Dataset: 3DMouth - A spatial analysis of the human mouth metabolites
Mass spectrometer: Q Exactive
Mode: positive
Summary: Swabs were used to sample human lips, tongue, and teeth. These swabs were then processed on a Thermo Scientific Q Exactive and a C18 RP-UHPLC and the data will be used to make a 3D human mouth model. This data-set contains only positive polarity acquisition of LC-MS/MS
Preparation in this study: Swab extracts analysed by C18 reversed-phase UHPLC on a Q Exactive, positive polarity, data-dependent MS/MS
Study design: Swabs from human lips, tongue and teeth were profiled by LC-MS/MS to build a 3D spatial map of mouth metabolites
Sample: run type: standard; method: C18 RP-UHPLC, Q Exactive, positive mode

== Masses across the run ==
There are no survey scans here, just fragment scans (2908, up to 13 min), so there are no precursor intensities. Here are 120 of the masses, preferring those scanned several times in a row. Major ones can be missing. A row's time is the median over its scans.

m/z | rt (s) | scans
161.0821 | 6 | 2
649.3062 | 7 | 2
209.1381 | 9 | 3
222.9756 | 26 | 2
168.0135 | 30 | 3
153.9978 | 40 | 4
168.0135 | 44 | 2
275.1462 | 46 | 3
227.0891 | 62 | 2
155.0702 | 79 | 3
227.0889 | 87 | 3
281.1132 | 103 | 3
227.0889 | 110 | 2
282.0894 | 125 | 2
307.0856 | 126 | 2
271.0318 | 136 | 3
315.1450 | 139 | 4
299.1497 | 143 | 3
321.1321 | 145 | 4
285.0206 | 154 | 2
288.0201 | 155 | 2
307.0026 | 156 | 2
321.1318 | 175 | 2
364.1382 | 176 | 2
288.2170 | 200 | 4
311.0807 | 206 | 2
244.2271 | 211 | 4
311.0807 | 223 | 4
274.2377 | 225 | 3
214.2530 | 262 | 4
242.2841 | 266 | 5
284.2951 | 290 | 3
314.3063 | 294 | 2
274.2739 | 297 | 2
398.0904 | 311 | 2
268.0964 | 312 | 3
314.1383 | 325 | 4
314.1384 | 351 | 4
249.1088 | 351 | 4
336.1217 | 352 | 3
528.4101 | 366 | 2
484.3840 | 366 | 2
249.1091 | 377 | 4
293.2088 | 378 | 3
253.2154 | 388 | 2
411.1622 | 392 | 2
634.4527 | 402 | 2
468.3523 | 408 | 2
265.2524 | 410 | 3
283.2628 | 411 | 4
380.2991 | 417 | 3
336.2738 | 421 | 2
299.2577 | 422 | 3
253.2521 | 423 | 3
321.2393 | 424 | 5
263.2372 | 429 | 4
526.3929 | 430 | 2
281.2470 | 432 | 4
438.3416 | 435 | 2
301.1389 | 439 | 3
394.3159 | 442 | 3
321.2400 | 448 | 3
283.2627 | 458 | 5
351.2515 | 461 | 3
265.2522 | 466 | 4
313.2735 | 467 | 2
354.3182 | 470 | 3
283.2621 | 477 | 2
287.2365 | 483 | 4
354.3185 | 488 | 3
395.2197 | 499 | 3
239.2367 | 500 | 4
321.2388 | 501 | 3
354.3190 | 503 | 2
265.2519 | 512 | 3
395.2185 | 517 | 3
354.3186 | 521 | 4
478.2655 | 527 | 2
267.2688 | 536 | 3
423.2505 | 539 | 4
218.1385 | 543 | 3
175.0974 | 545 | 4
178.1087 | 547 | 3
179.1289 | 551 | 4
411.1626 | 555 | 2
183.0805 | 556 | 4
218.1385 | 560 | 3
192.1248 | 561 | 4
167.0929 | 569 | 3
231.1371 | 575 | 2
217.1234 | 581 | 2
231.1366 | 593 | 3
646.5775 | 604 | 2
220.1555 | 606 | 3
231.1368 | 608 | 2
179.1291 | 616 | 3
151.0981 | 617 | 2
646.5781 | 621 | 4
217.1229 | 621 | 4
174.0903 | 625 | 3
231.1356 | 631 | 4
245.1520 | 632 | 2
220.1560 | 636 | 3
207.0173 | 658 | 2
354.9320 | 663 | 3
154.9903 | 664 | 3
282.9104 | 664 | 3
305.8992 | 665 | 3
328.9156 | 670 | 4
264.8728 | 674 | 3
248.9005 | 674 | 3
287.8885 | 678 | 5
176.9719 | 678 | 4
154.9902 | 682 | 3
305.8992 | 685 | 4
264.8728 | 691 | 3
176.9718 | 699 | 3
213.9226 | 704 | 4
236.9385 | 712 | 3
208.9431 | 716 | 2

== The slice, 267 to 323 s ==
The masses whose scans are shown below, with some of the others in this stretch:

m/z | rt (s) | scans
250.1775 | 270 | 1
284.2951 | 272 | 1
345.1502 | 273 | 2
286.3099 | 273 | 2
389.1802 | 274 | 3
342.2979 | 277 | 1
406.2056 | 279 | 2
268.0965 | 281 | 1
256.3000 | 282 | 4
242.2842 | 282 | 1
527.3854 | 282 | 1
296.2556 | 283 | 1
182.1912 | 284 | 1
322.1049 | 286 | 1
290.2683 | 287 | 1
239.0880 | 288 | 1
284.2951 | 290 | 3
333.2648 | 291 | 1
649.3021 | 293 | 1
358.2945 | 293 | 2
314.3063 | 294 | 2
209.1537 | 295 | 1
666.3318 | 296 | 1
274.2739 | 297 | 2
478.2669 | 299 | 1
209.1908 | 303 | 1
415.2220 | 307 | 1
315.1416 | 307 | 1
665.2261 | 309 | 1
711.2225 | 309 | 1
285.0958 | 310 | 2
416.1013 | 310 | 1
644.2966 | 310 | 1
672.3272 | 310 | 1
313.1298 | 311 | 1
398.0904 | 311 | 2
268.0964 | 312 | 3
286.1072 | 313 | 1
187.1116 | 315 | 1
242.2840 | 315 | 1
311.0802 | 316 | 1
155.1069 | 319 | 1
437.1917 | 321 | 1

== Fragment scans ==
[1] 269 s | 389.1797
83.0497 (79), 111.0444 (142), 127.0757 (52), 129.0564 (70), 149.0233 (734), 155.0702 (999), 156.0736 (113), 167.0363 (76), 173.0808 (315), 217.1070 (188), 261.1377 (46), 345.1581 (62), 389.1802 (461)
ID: Tentatively 1,4,7,14,17-pentaoxacyclotricosane-8,13,18,23-tetrone, O=C1CCCCC(=O)OCCOC(=O)CCCCC(=O)OCCOCCO1 (C18H28O9, [M+H]+). Estimated probability 0.65.
Candidates for C18H28O9 [M+H]+, with the chance of each:
65% 1,4,7,14,17-pentaoxacyclotricosane-8,13,18,23-tetrone, O=C1CCCCC(=O)OCCOC(=O)CCCCC(=O)OCCOCCO1
35% other
Peak assignments:
389.1802 C18H29O9+ (precursor)
345.1581 C16H25O8+ (loss of C2H4O)
217.1070 C10H17O5+
173.0808 C8H13O4+
167.0363 C8H7O4+
155.0702 C8H11O3+
149.0233 C8H5O3+
129.0564 C6H9O3+
127.0757 C7H11O2+
111.0444 C6H7O2+
83.0497 C5H7O+

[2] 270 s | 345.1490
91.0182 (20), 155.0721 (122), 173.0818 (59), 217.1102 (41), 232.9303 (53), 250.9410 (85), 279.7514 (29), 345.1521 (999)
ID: Tentatively bis[2-(2-hydroxyethoxy)ethyl] hexanedioate, O=C(CCCCC(=O)OCCOCCO)OCCOCCO (C14H26O8, [M+Na]+). Another ion of the same compound would help confirm this. Estimated probability 0.58.
Peak assignments:
345.1521 C14H26NaO8+ (precursor)
217.1102 C10H17O5+
173.0818 C8H13O4+
155.0721 C8H11O3+

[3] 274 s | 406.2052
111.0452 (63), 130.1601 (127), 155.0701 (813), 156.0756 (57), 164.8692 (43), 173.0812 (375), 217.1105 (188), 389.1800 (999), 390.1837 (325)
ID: [M+NH4]+ of C18H28O9; a weak lead is 1,4,7,14,17-pentaoxacyclotricosane-8,13,18,23-tetrone, O=C1CCCCC(=O)OCCOC(=O)CCCCC(=O)OCCOCCO1 or something close to it. Estimated probability 0.51.
Candidates for C18H28O9 [M+NH4]+, with the chance of each:
36% 1,4,7,14,17-pentaoxacyclotricosane-8,13,18,23-tetrone, O=C1CCCCC(=O)OCCOC(=O)CCCCC(=O)OCCOCCO1
64% other
Peak assignments:
389.1800 C18H29O9+ (loss of NH3)
173.0812 C8H13O4+
155.0701 C8H11O3+
111.0452 C6H7O2+

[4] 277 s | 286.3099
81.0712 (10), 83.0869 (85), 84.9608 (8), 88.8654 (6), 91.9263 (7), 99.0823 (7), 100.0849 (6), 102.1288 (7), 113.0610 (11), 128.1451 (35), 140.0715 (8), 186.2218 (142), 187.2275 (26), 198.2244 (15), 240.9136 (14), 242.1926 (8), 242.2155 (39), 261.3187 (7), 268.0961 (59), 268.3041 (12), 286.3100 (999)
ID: Best ion formula, uncertain: C18H40NO+. This scan alone may not settle the call. Estimated probability 0.81.
Peak assignments:
286.3100 C18H40NO+ (precursor)
198.2244 C13H28N+ (loss of C5H12O)
186.2218 C12H28N+
128.1451 C8H18N+
102.1288 C6H16N+
99.0823 C6H11O+
83.0869 C6H11+
81.0712 C6H9+

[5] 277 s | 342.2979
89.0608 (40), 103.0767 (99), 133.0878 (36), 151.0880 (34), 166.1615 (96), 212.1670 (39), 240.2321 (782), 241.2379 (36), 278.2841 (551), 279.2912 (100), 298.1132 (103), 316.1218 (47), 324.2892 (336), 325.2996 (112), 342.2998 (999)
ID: Ion C20H40NO3+, likely [M+H]+ of C20H39NO3; structure open. This scan alone may not settle the call. Estimated probability 0.72.
Peak assignments:
342.2998 C20H40NO3+ (precursor)
324.2892 C20H38NO2+ (loss of H2O)
278.2841 C19H36N+ (loss of CH2O2 + H2O)
240.2321 C15H30NO+
212.1670 C12H22NO2+
166.1615 C11H20N+
103.0767 C5H11O2+

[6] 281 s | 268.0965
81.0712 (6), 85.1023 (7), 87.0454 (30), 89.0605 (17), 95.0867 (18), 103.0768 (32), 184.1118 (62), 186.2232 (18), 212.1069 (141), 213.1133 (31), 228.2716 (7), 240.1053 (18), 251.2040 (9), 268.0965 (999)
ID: Best ion formula, uncertain: C16H14NO3+. Estimated probability 0.76.
Peak assignments:
268.0965 C16H14NO3+ (precursor)
240.1053 C15H14NO2+ (loss of CO)
212.1069 C14H14NO+ (loss of C2O2)
184.1118 C13H14N+ (loss of C3O3)
87.0454 C4H7O2+
81.0712 C6H9+

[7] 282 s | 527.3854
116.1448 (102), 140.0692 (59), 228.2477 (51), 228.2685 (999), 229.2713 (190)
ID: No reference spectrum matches. Ranked ion formulas (unconfirmed): C32H51N2O4+, score 0.13. Fragments with one fitting formula: 116.1448 C7H18N+.

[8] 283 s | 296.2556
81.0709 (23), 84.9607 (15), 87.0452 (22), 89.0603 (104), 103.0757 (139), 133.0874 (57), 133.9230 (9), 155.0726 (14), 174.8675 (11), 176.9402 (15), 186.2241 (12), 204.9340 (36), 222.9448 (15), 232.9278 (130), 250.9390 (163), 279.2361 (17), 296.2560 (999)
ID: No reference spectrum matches. No formula scored well. Fragments with one fitting formula: 89.0603 C4H9O2+, 87.0452 C4H7O2+, 81.0709 C6H9+. Possible markers: 89.0603 (polyethylene glycol unit).

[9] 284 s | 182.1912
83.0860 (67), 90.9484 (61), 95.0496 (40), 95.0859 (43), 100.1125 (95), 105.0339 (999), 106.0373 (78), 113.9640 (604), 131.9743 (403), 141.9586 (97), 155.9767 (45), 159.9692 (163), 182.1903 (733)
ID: Best ion formula, uncertain: C12H24N+. Some main peaks are unassigned, so the spectrum may be mixed.

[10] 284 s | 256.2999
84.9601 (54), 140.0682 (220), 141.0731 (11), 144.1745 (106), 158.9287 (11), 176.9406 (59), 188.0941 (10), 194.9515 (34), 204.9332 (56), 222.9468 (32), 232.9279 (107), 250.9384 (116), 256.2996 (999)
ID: Best ion formula, uncertain: C17H38N+. This scan alone may not settle the call.

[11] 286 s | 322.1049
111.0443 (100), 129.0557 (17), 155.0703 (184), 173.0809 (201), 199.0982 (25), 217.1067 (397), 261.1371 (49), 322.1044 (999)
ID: Ion C17H17NNaO4+, likely [M+Na]+ of C17H17NO4; structure open. Another ion of the same compound would help confirm this. Estimated probability 0.84.
Peak assignments:
322.1044 C17H17NNaO4+ (precursor)
155.0703 C8H11O3+
129.0557 C6H9O3+
111.0443 C6H7O2+

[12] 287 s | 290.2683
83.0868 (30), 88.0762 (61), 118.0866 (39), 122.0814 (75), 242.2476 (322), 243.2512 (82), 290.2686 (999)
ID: Ion C16H36NO3+, likely [M+H]+ of C16H35NO3; structure open. Estimated probability 0.80.
Candidates for C16H35NO3 [M+H]+, with the chance of each:
46% N,N-bis(2-hydroxyethyl)dodecan-1-amine oxide, CCCCCCCCCCCC[N+]([O-])(CCO)CCO
54% other
Peak assignments:
290.2686 C16H36NO3+ (precursor)
242.2476 C15H32NO+ (loss of CH4O2)
122.0814 C4H12NO3+
118.0866 C5H12NO2+
88.0762 C4H10NO+
83.0868 C6H11+

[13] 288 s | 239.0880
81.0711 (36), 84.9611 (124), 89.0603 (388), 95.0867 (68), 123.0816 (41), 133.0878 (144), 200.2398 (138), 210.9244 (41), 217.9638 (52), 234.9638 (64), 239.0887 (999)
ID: Tentatively Lactone G (AA-DEG), O=C1CCCCC(=O)OCCOCCO1 (C10H16O5, [M+Na]+). Another ion of the same compound would help confirm this. Estimated probability 0.58.
Peak assignments:
239.0887 C10H16NaO5+ (precursor)
133.0878 C6H13O3+
123.0816 C8H11O+
95.0867 C7H11+
89.0603 C4H9O2+
81.0711 C6H9+

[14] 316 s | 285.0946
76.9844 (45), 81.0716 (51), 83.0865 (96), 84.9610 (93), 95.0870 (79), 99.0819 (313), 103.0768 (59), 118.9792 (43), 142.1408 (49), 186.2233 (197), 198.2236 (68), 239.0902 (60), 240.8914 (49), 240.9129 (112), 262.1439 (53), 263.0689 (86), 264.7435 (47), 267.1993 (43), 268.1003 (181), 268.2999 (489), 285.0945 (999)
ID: Best ion formula, uncertain: C11H18NaO7+. Another ion of the same compound would help confirm this.

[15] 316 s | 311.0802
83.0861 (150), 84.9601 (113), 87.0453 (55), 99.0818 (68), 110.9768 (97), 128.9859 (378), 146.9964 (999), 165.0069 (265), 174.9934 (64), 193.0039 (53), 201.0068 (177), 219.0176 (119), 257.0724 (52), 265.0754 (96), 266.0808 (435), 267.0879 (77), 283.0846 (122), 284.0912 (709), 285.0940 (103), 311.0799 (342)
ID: Reads as metal adduct ion. Estimated probability 0.62.

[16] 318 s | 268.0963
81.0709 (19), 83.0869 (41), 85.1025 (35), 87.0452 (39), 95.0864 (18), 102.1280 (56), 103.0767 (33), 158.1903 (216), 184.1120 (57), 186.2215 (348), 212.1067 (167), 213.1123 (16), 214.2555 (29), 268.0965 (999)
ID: Ion formula C16H14NO3+; adduct and structure open. This scan alone may not settle the call.

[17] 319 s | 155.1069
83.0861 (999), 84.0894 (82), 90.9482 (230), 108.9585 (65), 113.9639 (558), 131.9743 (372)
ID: Ion formula C9H15O2+; adduct and structure open. Some main peaks are unassigned, so the spectrum may be mixed.

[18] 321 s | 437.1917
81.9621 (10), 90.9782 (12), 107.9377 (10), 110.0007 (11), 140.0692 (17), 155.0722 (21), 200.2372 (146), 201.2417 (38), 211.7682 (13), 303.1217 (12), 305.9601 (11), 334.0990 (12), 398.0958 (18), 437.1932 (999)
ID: Best ion formula, uncertain: C24H30NaO6+. This scan alone may not settle the call.

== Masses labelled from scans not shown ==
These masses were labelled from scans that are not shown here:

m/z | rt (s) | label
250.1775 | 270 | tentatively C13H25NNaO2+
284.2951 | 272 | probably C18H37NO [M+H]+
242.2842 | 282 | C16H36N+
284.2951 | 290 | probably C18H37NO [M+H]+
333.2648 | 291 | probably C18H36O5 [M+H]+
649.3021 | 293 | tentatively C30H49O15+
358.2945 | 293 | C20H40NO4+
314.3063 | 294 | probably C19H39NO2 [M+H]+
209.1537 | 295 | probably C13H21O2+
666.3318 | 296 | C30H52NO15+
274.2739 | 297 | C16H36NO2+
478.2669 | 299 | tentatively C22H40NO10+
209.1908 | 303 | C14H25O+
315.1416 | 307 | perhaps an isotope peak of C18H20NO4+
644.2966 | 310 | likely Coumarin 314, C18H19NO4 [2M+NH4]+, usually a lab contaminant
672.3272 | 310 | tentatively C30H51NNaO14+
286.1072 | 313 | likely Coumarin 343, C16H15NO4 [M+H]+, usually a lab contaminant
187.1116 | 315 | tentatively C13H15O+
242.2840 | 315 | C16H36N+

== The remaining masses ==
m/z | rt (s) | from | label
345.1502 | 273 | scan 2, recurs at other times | tentatively bis[2-(2-hydroxyethoxy)ethyl] hexanedioate, C14H26O8 [M+Na]+, usually a lab contaminant (perhaps background, or a peak's tail)
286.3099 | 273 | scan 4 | tentatively C18H40NO+
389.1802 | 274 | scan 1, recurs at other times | tentatively 1,4,7,14,17-pentaoxacyclotricosane-8,13,18,23-tetrone, C18H28O9 [M+H]+, usually a lab contaminant (perhaps background, or a peak's tail)
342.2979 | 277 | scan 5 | probably C20H39NO3 [M+H]+
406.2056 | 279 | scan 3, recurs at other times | tentatively 1,4,7,14,17-pentaoxacyclotricosane-8,13,18,23-tetrone or an isomer, C18H28O9 [M+NH4]+, usually a lab contaminant (perhaps background, or a peak's tail)
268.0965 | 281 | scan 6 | tentatively C16H14NO3+
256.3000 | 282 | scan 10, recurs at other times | tentatively C17H38N+ (perhaps background, or a peak's tail)
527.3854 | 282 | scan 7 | unassigned
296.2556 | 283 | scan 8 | unassigned
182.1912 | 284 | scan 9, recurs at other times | tentatively C12H24N+ (the spectrum may be mixed) (perhaps background, or a peak's tail)
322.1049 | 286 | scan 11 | probably C17H17NO4 [M+Na]+
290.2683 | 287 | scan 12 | probably C16H35NO3 [M+H]+
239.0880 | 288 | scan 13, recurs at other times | tentatively Lactone G (AA-DEG), C10H16O5 [M+Na]+, usually a lab contaminant (perhaps background, or a peak's tail)
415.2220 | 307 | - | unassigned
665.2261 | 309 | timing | probably [2M+K]+ of the molecule that gives 644.2966 (likely Coumarin 314), usually a lab contaminant
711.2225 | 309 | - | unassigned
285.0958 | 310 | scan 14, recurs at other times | tentatively C11H18NaO7+ (perhaps background, or a peak's tail)
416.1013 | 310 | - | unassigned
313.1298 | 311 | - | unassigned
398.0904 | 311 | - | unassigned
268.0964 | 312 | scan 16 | probably C16H14NO3+
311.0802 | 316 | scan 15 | probably a metal adduct ion
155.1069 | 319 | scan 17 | probably C9H15O2+ (the spectrum may be mixed)
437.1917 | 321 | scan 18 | tentatively C24H30NaO6+

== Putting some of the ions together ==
- At 310 s, 2 masses probably come from one molecule, likely Coumarin 314 (C18H19NO4), usually a lab contaminant: 644.2966 [2M+NH4]+ and 665.2261 [2M+K]+.